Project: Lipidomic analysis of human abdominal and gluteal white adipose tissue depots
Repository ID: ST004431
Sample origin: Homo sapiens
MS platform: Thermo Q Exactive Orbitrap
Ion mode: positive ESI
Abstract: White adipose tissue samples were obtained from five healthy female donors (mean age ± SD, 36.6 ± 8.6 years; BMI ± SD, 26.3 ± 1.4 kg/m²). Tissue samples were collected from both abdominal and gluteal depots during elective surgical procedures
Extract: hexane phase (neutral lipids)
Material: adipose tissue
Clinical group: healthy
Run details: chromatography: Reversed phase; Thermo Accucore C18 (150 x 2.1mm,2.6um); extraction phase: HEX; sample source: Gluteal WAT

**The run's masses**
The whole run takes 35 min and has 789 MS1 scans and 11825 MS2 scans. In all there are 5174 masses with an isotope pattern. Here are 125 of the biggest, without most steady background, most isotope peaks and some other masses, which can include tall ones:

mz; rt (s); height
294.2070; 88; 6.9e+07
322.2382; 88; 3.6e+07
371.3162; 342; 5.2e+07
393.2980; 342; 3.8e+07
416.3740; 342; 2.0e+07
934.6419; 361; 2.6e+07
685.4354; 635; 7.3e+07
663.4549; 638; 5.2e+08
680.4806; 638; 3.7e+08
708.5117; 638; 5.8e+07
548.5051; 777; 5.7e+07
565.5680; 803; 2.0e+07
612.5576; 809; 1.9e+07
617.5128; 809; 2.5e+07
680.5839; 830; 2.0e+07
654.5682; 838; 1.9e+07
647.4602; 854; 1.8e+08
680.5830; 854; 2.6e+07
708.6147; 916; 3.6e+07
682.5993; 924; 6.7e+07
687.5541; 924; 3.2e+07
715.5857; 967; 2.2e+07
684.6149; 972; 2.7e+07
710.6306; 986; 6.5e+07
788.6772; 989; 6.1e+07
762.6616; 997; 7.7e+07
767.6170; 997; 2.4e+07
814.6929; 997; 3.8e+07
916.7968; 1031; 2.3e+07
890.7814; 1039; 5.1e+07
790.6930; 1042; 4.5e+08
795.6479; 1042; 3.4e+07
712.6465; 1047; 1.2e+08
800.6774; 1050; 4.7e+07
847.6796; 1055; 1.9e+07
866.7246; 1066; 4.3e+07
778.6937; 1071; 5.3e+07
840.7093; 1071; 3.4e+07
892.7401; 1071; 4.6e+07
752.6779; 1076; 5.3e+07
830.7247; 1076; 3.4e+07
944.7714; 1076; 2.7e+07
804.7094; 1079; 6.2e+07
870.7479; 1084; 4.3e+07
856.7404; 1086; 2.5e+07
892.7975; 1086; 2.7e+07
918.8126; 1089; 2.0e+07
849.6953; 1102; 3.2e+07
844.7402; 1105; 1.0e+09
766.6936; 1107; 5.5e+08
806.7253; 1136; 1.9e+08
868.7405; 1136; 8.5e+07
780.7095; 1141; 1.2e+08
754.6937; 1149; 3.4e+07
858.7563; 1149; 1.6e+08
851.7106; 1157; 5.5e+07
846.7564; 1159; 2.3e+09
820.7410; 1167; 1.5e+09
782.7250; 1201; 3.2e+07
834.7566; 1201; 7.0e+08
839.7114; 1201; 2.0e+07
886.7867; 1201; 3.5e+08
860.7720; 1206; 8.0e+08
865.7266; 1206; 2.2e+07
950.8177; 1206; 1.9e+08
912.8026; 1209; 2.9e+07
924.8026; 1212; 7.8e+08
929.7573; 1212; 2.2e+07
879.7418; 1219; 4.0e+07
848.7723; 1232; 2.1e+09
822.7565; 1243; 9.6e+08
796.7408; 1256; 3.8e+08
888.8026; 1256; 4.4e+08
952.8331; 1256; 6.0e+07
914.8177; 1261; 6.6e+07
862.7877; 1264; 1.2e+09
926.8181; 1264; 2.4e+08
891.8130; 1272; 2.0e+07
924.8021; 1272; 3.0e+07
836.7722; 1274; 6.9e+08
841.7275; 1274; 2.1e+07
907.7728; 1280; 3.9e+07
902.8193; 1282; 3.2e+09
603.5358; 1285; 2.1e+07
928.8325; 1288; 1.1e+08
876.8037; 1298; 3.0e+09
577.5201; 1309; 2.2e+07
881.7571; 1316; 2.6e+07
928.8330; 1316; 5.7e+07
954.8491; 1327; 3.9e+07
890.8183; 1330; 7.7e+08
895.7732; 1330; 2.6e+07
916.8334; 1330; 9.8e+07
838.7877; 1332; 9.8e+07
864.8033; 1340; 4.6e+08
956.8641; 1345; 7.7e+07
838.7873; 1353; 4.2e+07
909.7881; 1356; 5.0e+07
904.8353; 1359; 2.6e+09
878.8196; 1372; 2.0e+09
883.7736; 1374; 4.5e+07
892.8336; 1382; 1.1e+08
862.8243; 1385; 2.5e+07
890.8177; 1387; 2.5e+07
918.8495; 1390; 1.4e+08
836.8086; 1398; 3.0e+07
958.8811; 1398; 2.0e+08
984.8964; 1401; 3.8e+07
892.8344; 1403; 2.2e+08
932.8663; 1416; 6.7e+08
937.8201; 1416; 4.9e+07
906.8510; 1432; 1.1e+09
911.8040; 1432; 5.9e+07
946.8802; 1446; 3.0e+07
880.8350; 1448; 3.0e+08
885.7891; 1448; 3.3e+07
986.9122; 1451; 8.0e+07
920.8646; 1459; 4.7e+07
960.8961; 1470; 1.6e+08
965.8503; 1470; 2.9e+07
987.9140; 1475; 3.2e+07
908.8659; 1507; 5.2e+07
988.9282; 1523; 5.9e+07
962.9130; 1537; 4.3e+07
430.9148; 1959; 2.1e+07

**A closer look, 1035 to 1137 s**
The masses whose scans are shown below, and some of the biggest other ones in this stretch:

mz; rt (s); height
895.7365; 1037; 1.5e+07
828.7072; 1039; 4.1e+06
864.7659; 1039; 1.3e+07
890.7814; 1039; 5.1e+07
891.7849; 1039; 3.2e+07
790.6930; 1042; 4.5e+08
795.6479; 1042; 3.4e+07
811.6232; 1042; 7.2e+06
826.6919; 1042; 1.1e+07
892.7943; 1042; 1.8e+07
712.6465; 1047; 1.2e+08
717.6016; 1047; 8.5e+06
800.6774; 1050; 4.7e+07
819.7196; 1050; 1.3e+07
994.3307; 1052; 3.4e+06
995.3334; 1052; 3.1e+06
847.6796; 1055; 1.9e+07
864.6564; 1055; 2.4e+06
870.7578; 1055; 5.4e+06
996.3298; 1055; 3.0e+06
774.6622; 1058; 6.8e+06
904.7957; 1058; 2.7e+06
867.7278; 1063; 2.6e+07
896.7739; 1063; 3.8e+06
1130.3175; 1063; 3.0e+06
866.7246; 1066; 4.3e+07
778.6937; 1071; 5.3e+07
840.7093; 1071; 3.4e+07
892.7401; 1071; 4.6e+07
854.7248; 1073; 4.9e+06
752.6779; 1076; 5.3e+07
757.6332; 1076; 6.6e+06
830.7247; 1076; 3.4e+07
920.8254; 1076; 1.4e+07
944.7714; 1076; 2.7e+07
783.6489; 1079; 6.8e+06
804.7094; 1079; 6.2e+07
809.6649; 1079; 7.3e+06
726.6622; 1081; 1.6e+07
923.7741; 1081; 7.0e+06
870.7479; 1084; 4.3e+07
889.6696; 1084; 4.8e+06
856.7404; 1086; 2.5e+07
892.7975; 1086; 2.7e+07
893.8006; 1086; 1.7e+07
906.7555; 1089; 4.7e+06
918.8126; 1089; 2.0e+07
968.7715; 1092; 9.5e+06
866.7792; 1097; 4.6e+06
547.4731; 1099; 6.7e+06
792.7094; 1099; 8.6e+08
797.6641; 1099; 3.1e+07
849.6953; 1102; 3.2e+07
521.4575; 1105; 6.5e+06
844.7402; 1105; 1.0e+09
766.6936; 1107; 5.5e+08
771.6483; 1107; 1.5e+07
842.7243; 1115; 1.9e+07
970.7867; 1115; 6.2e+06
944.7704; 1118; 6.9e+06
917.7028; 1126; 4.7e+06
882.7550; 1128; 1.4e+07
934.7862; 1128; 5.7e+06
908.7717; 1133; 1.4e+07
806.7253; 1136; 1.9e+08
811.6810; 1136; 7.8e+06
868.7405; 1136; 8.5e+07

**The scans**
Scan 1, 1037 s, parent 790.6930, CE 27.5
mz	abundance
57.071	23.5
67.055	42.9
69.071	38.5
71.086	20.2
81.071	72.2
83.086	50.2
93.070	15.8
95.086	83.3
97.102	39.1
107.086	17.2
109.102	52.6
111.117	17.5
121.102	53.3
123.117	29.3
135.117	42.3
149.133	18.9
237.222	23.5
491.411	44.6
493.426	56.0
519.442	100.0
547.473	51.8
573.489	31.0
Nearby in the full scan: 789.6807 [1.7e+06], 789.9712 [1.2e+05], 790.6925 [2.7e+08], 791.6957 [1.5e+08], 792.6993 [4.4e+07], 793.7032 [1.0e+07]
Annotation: Level 3: TG 46:3 | C49H88O6 | [M+NH4]+.
Annotated peaks: 573.489 = C37H65O4+; 547.473 = C35H63O4+; 519.442 = C33H59O4+; 493.426 = C31H57O4+; 491.411 = C31H55O4+; 237.222 = C16H29O+; 111.117 = C8H15+; 109.102 = C8H13+; 107.086 = C8H11+; 97.102 = C7H13+; 95.086 = C7H11+; 93.070 = C7H9+; 83.086 = C6H11+; 81.071 = C6H9+; 71.086 = C5H11+; 69.071 = C5H9+; 67.055 = C5H7+; 57.071 = C4H9+

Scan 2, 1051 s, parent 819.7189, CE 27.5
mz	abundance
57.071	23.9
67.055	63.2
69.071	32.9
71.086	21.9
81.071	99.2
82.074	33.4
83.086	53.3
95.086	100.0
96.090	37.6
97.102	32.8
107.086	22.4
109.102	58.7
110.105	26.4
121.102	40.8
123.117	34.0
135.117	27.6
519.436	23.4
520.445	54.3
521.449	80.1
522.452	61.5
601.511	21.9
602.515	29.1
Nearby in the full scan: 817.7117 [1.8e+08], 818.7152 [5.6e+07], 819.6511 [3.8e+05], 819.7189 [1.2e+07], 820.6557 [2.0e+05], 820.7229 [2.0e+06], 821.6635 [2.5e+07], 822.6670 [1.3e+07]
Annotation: Best ion formula, uncertain: C50H95N2O6+. Another ion of the same compound would help confirm this. Estimated probability 0.88.
Annotated peaks: 602.515 = C38H68NO4+; 601.511 = C38H67NO4+•; 109.102 = C8H13+; 107.086 = C8H11+; 97.102 = C7H13+; 95.086 = C7H11+; 83.086 = C6H11+; 81.071 = C6H9+; 71.086 = C5H11+; 69.071 = C5H9+; 67.055 = C5H7+; 57.071 = C4H9+

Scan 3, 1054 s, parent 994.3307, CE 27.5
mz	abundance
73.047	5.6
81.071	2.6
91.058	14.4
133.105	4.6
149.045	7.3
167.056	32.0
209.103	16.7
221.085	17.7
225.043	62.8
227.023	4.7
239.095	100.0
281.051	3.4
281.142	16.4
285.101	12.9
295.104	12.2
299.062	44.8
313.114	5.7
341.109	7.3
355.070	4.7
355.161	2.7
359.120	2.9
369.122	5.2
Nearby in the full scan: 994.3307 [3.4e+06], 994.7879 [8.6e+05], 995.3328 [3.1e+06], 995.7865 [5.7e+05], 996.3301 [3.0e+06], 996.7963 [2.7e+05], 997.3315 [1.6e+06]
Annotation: Reads as siloxane background ion. Estimated probability 0.95.

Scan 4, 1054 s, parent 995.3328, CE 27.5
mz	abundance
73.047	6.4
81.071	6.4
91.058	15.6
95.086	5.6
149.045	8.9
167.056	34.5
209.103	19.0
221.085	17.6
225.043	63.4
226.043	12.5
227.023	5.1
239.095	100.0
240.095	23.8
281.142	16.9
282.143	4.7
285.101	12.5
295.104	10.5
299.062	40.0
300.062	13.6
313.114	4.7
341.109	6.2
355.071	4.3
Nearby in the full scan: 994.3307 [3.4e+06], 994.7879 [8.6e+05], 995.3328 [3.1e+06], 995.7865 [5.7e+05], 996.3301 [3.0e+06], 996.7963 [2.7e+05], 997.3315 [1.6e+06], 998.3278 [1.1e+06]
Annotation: Reads as siloxane background ion. Estimated probability 0.95.

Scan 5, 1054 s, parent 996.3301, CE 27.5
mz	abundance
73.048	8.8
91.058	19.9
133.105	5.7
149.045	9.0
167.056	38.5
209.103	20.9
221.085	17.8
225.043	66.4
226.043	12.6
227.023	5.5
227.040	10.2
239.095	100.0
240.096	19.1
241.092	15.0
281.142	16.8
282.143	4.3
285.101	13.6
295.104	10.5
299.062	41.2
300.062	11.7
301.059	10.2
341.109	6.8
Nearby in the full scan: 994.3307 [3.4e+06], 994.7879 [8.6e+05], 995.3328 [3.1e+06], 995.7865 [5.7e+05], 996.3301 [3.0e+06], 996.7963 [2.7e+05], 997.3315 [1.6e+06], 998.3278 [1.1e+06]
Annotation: Reads as siloxane background ion. Estimated probability 0.95.

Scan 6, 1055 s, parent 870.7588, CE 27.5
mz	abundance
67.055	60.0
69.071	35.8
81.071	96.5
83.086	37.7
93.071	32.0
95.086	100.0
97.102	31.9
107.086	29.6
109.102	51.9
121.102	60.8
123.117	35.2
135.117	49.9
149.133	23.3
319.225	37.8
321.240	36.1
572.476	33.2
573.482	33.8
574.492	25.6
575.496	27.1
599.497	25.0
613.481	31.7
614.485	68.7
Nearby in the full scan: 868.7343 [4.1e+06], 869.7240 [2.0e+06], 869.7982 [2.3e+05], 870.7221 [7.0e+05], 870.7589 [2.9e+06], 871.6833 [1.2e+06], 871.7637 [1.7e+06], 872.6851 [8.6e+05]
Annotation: By mass alone: 109.102 C8H13+, 107.086 C8H11+, 97.102 C7H13+, 95.086 C7H11+, 93.071 C7H9+, 83.086 C6H11+, 81.071 C6H9+, 69.071 C5H9+, 67.055 C5H7+. No formula scored well. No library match.

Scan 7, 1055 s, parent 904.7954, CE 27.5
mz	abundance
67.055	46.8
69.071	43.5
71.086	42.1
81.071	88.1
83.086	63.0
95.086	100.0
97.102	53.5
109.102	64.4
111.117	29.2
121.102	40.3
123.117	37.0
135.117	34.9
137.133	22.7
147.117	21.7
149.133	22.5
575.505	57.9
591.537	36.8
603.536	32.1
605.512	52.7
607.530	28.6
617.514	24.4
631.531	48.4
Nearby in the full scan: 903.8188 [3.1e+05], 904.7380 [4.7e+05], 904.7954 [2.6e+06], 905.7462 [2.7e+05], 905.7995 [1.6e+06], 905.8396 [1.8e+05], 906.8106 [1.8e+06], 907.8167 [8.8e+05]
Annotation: Best ion formula, uncertain: C56H106NO7+. Estimated probability 0.67.
Annotated peaks: 631.531 = C40H71O5+; 607.530 = C38H71O5+; 603.536 = C39H71O4+; 591.537 = C38H71O4+; 575.505 = C37H67O4+; 147.117 = C11H15+; 111.117 = C8H15+; 109.102 = C8H13+; 97.102 = C7H13+; 95.086 = C7H11+; 83.086 = C6H11+; 81.071 = C6H9+; 71.086 = C5H11+; 69.071 = C5H9+; 67.055 = C5H7+

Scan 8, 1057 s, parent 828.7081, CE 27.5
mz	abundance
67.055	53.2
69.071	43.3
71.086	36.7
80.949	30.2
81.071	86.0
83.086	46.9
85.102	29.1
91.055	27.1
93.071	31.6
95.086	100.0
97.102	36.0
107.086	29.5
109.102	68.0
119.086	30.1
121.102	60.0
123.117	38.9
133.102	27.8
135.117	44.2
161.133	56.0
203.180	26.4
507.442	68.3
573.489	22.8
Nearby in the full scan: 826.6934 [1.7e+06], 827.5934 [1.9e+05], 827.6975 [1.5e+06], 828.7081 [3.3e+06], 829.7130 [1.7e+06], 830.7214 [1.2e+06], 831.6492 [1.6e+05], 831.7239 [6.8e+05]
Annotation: Best ion formula, uncertain: C52H94NO6+.
Annotated peaks: 573.489 = C37H65O4+; 507.442 = C32H59O4+; 203.180 = C15H23+; 161.133 = C12H17+; 133.102 = C10H13+; 119.086 = C9H11+; 109.102 = C8H13+; 107.086 = C8H11+; 97.102 = C7H13+; 95.086 = C7H11+; 93.071 = C7H9+; 91.055 = C7H7+; 85.102 = C6H13+; 83.086 = C6H11+; 81.071 = C6H9+; 71.086 = C5H11+; 69.071 = C5H9+; 67.055 = C5H7+

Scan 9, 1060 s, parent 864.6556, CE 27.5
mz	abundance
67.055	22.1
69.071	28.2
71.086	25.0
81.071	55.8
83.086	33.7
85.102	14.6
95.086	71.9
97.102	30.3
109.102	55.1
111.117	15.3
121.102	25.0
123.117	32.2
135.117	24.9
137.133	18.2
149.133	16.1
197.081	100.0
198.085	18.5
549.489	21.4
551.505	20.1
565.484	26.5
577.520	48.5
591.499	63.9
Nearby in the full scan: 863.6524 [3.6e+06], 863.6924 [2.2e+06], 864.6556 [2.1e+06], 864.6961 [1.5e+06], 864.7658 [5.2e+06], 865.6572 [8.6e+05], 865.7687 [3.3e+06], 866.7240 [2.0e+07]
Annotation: By mass alone: 111.117 C8H15+, 109.102 C8H13+, 97.102 C7H13+, 95.086 C7H11+, 85.102 C6H13+, 83.086 C6H11+, 81.071 C6H9+, 71.086 C5H11+, 69.071 C5H9+, 67.055 C5H7+. No formula scored well. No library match. The spectrum may be mixed.

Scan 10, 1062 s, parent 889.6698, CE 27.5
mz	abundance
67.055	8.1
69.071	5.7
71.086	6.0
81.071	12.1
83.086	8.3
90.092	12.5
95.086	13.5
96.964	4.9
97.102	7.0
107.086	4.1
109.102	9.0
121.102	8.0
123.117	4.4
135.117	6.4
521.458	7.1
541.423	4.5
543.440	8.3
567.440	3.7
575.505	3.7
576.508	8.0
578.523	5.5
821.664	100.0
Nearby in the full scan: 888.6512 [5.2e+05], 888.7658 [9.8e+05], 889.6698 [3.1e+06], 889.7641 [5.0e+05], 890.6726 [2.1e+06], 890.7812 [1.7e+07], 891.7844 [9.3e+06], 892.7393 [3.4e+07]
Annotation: The ion is C55H94KO6+. Another ion of the same compound would help confirm this.

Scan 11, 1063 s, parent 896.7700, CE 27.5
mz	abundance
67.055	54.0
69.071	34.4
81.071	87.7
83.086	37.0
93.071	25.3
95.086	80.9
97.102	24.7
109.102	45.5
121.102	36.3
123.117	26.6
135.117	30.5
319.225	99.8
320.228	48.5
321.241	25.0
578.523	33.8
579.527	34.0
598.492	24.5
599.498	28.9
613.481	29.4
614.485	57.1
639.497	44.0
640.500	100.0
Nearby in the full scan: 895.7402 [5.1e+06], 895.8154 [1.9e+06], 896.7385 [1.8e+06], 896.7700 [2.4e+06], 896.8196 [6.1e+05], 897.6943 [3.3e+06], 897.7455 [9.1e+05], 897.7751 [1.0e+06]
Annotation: The ion is C57H102NO6+. A better scan would help confirm this. The spectrum may be mixed.

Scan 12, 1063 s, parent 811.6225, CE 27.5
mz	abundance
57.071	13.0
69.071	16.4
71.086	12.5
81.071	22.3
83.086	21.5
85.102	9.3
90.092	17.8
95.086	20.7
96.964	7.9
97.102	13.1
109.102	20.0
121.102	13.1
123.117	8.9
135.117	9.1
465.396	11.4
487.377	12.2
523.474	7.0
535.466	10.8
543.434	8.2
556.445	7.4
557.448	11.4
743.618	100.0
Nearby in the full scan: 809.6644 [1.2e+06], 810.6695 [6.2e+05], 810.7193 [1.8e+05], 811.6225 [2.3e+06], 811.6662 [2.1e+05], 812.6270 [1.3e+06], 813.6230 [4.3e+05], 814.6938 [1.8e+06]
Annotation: This mass peaks at the same time as that of scan 1, and the two masses fit one molecule, C49H88O6, as [M+NH4]+ there and [M+K]+ here. The ion is then C49H88KO6+.
Annotated peaks: 535.466 = C36H64K+; 523.474 = C33H63O4+; 465.396 = C29H53O4+; 109.102 = C8H13+; 97.102 = C7H13+; 95.086 = C7H11+; 85.102 = C6H13+; 83.086 = C6H11+; 81.071 = C6H9+; 71.086 = C5H11+; 69.071 = C5H9+; 57.071 = C4H9+

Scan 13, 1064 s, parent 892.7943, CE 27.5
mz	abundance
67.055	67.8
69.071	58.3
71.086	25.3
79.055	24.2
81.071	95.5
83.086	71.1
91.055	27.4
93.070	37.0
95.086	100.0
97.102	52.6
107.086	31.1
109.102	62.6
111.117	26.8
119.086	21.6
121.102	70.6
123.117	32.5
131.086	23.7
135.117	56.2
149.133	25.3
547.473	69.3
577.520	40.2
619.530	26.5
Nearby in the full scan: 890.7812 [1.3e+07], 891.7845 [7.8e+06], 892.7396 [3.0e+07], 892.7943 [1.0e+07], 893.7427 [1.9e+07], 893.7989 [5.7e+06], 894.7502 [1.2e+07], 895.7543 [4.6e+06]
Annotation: Best ion formula, uncertain: C55H106NO7+. The spectrum may be mixed.
Annotated peaks: 577.520 = C37H69O4+; 547.473 = C35H63O4+; 131.086 = C10H11+; 119.086 = C9H11+; 111.117 = C8H15+; 109.102 = C8H13+; 107.086 = C8H11+; 97.102 = C7H13+; 95.086 = C7H11+; 93.070 = C7H9+; 91.055 = C7H7+; 83.086 = C6H11+; 81.071 = C6H9+; 79.055 = C6H7+; 71.086 = C5H11+; 69.071 = C5H9+; 67.055 = C5H7+

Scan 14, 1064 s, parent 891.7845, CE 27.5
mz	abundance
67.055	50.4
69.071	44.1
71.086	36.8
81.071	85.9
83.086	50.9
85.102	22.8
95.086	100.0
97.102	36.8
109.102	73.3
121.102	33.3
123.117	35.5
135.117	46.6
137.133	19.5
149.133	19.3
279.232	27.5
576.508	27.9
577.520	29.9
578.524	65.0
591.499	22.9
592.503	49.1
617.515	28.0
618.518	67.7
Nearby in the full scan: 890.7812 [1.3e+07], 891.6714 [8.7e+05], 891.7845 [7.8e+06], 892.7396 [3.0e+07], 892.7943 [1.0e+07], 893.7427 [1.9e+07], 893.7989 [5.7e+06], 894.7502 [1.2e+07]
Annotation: Best ion formula, uncertain: C55H104NO7+.

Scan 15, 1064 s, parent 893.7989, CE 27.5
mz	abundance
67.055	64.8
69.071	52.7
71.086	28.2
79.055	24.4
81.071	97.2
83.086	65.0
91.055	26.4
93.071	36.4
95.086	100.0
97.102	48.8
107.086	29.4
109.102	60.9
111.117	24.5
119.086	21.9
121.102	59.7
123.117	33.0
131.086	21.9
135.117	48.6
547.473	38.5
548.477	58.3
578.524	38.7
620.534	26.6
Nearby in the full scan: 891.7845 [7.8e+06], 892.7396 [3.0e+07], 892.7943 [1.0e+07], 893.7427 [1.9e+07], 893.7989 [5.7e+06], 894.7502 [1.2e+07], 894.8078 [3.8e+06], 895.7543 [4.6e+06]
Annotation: Best ion formula, uncertain: C55H106NO7+. The spectrum may be mixed.

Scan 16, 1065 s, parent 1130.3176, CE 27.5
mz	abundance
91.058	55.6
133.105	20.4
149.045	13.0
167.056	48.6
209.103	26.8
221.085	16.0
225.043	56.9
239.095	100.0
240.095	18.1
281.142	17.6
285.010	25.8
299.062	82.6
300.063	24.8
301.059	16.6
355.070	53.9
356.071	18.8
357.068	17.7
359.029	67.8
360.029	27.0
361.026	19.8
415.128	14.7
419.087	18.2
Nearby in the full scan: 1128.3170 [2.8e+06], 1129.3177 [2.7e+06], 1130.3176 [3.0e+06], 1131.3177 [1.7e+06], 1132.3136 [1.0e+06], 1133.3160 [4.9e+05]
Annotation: Reads as siloxane background ion. Estimated probability 0.95.

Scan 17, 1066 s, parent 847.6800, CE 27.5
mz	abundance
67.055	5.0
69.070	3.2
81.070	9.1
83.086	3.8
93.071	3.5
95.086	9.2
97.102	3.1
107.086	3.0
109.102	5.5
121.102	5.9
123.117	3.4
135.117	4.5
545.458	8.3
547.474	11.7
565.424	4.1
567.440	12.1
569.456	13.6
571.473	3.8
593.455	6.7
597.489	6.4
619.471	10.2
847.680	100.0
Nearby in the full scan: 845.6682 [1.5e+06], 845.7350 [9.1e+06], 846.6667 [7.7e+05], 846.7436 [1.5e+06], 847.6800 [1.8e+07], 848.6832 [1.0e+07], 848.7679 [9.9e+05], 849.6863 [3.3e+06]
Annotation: Best ion formula, uncertain: C53H92NaO6+.
Annotated peaks: 847.680 = C53H92NaO6+ precursor; 619.471 = C39H64NaO4+; 593.455 = C37H62NaO4+; 569.456 = C35H62NaO4+; 567.440 = C35H60NaO4+; 565.424 = C35H58NaO4+; 109.102 = C8H13+; 107.086 = C8H11+; 97.102 = C7H13+; 95.086 = C7H11+; 93.071 = C7H9+; 83.086 = C6H11+; 81.070 = C6H9+; 69.070 = C5H9+; 67.055 = C5H7+

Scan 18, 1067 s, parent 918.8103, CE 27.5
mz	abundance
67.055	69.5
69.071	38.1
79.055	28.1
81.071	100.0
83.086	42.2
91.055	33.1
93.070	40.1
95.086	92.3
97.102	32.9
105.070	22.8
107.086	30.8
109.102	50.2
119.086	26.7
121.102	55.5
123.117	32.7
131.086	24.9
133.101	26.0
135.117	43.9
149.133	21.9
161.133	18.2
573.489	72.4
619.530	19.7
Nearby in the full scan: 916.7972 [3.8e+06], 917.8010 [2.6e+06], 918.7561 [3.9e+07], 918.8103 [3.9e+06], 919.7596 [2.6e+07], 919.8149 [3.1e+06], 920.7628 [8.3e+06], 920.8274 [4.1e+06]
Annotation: Ion C57H108NO7+, likely [M+NH4]+ of C57H104O7; structure open. Estimated probability 0.80. The spectrum may be mixed.
Annotated peaks: 573.489 = C37H65O4+; 161.133 = C12H17+; 133.101 = C10H13+; 131.086 = C10H11+; 119.086 = C9H11+; 109.102 = C8H13+; 107.086 = C8H11+; 105.070 = C8H9+; 97.102 = C7H13+; 95.086 = C7H11+; 93.070 = C7H9+; 91.055 = C7H7+; 83.086 = C6H11+; 81.071 = C6H9+; 79.055 = C6H7+; 69.071 = C5H9+; 67.055 = C5H7+

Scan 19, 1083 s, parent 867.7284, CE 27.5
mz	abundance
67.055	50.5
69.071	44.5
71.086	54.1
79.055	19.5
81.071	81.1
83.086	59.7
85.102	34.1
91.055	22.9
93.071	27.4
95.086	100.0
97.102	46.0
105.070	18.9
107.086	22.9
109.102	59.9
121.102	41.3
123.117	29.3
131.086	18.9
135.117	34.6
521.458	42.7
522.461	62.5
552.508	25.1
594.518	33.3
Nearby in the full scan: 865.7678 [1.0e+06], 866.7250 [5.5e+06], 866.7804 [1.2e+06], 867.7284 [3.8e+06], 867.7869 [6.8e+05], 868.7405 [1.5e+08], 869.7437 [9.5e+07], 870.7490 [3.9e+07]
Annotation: Best ion formula, uncertain: C55H96NO6+.

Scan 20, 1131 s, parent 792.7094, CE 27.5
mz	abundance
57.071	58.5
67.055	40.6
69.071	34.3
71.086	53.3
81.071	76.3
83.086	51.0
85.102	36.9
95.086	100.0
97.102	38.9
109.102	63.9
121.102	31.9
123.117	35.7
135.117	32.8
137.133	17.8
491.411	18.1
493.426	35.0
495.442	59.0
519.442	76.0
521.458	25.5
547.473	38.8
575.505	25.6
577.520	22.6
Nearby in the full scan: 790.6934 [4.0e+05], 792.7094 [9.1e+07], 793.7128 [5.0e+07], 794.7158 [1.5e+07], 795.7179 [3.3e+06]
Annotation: Level 3: TG 46:2 | C49H90O6 | [M+NH4]+.
Annotated peaks: 577.520 = C37H69O4+; 575.505 = C37H67O4+; 547.473 = C35H63O4+; 521.458 = C33H61O4+; 519.442 = C33H59O4+; 495.442 = C31H59O4+; 493.426 = C31H57O4+; 491.411 = C31H55O4+; 109.102 = C8H13+; 97.102 = C7H13+; 95.086 = C7H11+; 85.102 = C6H13+; 83.086 = C6H11+; 81.071 = C6H9+; 71.086 = C5H11+; 69.071 = C5H9+; 67.055 = C5H7+; 57.071 = C4H9+

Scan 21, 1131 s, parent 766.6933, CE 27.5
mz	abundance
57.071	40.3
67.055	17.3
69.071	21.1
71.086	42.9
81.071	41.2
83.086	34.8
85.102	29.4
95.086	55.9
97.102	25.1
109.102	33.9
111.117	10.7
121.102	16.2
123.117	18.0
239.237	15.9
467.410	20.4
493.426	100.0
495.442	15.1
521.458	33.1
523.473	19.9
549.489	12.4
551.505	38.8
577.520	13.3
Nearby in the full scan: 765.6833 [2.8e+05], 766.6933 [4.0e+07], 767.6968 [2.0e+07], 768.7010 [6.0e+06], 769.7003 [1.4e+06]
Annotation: [M+NH4]+ of TG 44:1, C47H88O6 (rule-based lipid annotation). Only the total of carbons and double bonds is known.
Annotated peaks: 577.520 = C37H69O4+; 551.505 = C35H67O4+; 549.489 = C35H65O4+; 523.473 = C33H63O4+; 521.458 = C33H61O4+; 495.442 = C31H59O4+; 493.426 = C31H57O4+; 467.410 = C29H55O4+; 239.237 = C16H31O+; 111.117 = C8H15+; 109.102 = C8H13+; 97.102 = C7H13+; 95.086 = C7H11+; 85.102 = C6H13+; 83.086 = C6H11+; 81.071 = C6H9+; 71.086 = C5H11+; 69.071 = C5H9+; 67.055 = C5H7+; 57.071 = C4H9+

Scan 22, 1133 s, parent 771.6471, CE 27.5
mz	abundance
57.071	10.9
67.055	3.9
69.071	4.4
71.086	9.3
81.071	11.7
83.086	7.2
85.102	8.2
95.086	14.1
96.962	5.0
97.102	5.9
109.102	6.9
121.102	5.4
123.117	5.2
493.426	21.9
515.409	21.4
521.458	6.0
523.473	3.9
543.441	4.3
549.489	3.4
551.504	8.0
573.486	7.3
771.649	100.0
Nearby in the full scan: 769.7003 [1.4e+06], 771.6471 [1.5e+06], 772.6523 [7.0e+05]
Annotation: Comes out with scan 21, and together they fit one molecule, C47H88O6, as [M+NH4]+ there and [M+Na]+ here. That would make the ion C47H88NaO6+.
Annotated peaks: 771.649 = C47H88NaO6+ precursor; 573.486 = C35H66NaO4+; 551.504 = C33H68NaO4+; 543.441 = C33H60NaO4+; 515.409 = C31H56NaO4+; 109.102 = C8H13+; 97.102 = C7H13+; 95.086 = C7H11+; 85.102 = C6H13+; 83.086 = C6H11+; 81.071 = C6H9+; 71.086 = C5H11+; 69.071 = C5H9+; 67.055 = C5H7+; 57.071 = C4H9+

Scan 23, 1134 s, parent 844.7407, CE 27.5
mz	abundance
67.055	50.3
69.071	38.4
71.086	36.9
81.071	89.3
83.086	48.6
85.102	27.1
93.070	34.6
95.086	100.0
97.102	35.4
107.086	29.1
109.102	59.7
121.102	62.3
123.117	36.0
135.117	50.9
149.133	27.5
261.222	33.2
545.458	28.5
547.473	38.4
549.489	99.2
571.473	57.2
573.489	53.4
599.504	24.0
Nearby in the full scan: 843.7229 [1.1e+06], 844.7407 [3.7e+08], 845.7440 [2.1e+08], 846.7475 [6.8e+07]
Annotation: triacylglycerol; TG 50:4; C53H94O6; [M+NH4]+.
Annotated peaks: 599.504 = C39H67O4+; 573.489 = C37H65O4+; 571.473 = C37H63O4+; 549.489 = C35H65O4+; 547.473 = C35H63O4+; 545.458 = C35H61O4+; 261.222 = C18H29O+; 109.102 = C8H13+; 107.086 = C8H11+; 97.102 = C7H13+; 95.086 = C7H11+; 93.070 = C7H9+; 85.102 = C6H13+; 83.086 = C6H11+; 81.071 = C6H9+; 71.086 = C5H11+; 69.071 = C5H9+; 67.055 = C5H7+

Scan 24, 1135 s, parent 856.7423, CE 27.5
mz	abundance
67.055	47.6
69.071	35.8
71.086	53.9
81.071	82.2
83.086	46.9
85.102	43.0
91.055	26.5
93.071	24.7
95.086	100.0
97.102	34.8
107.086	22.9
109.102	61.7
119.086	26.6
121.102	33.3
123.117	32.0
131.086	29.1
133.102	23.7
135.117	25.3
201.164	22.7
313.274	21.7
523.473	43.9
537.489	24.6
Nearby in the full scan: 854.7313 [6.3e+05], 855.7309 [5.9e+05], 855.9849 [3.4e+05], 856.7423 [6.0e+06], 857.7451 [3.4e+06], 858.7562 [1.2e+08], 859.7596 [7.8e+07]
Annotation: [M+NH4]+ of TG 51:5, C54H94O6 (rule-based lipid annotation). Only the total of carbons and double bonds is known.
Annotated peaks: 537.489 = C34H65O4+; 523.473 = C33H63O4+; 313.274 = C19H37O3+; 201.164 = C15H21+; 133.102 = C10H13+; 131.086 = C10H11+; 119.086 = C9H11+; 109.102 = C8H13+; 107.086 = C8H11+; 97.102 = C7H13+; 95.086 = C7H11+; 93.071 = C7H9+; 91.055 = C7H7+; 85.102 = C6H13+; 83.086 = C6H11+; 81.071 = C6H9+; 71.086 = C5H11+; 69.071 = C5H9+; 67.055 = C5H7+

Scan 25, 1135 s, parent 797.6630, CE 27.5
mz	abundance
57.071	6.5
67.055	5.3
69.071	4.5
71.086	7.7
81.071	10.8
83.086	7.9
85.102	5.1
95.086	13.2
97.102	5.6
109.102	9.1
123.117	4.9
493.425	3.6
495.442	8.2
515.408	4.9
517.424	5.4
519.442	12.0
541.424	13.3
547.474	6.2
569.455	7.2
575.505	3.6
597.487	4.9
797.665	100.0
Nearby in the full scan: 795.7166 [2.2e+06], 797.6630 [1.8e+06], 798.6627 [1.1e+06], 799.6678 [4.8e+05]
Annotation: Appears at about the same time as scan 20, and together they fit one molecule, C49H90O6, as [M+NH4]+ there and [M+Na]+ here. So this ion is probably C49H90NaO6+.
Annotated peaks: 797.665 = C49H90NaO6+ precursor; 597.487 = C37H66NaO4+; 569.455 = C35H62NaO4+; 541.424 = C33H58NaO4+; 517.424 = C31H58NaO4+; 515.408 = C31H56NaO4+; 493.425 = C29H58NaO4+; 109.102 = C8H13+; 97.102 = C7H13+; 95.086 = C7H11+; 85.102 = C6H13+; 83.086 = C6H11+; 81.071 = C6H9+; 71.086 = C5H11+; 69.071 = C5H9+; 67.055 = C5H7+; 57.071 = C4H9+

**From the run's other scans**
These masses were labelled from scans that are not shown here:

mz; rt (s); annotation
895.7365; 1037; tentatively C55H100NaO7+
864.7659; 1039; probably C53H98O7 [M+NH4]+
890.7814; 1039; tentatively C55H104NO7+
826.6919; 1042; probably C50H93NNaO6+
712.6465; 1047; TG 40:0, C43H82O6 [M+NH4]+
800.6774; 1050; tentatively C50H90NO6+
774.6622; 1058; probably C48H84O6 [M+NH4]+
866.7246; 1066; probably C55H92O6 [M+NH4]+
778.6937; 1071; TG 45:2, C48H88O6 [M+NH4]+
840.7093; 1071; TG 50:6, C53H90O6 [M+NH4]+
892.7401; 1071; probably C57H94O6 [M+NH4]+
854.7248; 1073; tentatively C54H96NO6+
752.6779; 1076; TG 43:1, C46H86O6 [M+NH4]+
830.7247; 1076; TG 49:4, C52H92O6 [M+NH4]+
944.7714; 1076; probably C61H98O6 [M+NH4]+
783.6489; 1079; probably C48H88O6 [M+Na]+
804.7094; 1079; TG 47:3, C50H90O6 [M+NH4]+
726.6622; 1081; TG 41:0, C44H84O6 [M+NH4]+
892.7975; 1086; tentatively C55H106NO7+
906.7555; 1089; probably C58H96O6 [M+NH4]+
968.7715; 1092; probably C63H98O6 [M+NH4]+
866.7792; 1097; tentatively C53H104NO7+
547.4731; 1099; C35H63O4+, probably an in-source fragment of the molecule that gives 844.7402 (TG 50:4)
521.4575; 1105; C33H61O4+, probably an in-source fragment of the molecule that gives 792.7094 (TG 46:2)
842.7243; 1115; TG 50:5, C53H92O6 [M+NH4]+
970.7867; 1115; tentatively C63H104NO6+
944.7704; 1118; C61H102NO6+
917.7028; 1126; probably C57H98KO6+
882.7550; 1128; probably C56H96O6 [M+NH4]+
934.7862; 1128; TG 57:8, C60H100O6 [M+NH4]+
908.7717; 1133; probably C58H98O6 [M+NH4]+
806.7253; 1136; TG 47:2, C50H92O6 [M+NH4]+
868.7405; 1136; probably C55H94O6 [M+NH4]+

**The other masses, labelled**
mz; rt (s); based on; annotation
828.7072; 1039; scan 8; tentatively C52H94NO6+
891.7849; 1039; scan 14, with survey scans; probably an isotope peak of 890.7814
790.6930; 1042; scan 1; TG 46:3, C49H88O6 [M+NH4]+
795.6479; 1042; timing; probably [M+Na]+ of the molecule that gives 790.6930 (TG 46:3)
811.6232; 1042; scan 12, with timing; probably [M+K]+ of the molecule that gives 790.6930 (TG 46:3)
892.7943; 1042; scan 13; tentatively C55H106NO7+ (the spectrum may be mixed)
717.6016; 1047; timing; probably [M+Na]+ of the molecule that gives 712.6465 (TG 40:0)
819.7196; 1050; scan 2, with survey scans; probably an isotope peak of 816.7087, and not the ion that its scan alone suggests
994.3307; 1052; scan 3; probably a siloxane background ion
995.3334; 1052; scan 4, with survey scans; probably an isotope peak of 994.3307
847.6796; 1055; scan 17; tentatively C53H92NaO6+
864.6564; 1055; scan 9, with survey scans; probably an isotope peak of 863.6541
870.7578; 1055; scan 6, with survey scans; probably an isotope peak of 868.7402
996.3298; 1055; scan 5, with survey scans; probably an isotope peak of 994.3307
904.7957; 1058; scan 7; tentatively C56H106NO7+
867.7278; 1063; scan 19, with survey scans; probably an isotope peak of 866.7246
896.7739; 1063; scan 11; probably C57H102NO6+ (the spectrum may be mixed)
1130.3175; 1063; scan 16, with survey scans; probably an isotope peak of 1128.3169
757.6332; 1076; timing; probably [M+Na]+ of the molecule that gives 752.6779 (TG 43:1)
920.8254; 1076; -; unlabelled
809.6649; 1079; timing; probably [M+Na]+ of the molecule that gives 804.7094 (TG 47:3)
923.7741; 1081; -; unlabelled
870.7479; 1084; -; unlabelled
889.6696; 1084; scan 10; probably C55H94KO6+
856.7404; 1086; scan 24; TG 51:5, C54H94O6 [M+NH4]+
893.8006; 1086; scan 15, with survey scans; probably an isotope peak of 892.7975
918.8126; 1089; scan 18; probably C57H104O7 [M+NH4]+ (the spectrum may be mixed)
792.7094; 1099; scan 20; TG 46:2, C49H90O6 [M+NH4]+
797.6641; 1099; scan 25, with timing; probably [M+Na]+ of the molecule that gives 792.7094 (TG 46:2)
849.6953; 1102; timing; probably [M+Na]+ of the molecule that gives 844.7402 (TG 50:4)
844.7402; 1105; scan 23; TG 50:4, C53H94O6 [M+NH4]+
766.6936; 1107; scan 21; TG 44:1, C47H88O6 [M+NH4]+
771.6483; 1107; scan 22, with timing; probably [M+Na]+ of the molecule that gives 766.6936 (TG 44:1)
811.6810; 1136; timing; probably [M+Na]+ of the molecule that gives 806.7253 (TG 47:2)

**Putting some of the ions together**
- At 1042 s, 3 masses probably come from one molecule, TG 46:3 (C49H88O6): 790.6930 [M+NH4]+, 795.6479 [M+Na]+ and 811.6232 [M+K]+.
- At 1047 s, 2 masses probably come from one molecule, TG 40:0 (C43H82O6): 712.6465 [M+NH4]+ and 717.6016 [M+Na]+.
- At 1076 s, 2 masses probably come from one molecule, TG 43:1 (C46H86O6): 752.6779 [M+NH4]+ and 757.6332 [M+Na]+.
- At 1079 s, 2 masses probably come from one molecule, TG 47:3 (C50H90O6): 804.7094 [M+NH4]+ and 809.6649 [M+Na]+.
- At 1099 s, 3 masses probably come from one molecule, TG 46:2 (C49H90O6): 792.7094 [M+NH4]+, 797.6641 [M+Na]+ and 521.4575 fragment.
- At 1105 s, 3 masses probably come from one molecule, TG 50:4 (C53H94O6): 844.7402 [M+NH4]+, 849.6953 [M+Na]+ and 547.4731 fragment.
- At 1107 s, 2 masses probably come from one molecule, TG 44:1 (C47H88O6): 766.6936 [M+NH4]+ and 771.6483 [M+Na]+.
- At 1136 s, 2 masses probably come from one molecule, TG 47:2 (C50H92O6): 806.7253 [M+NH4]+ and 811.6810 [M+Na]+.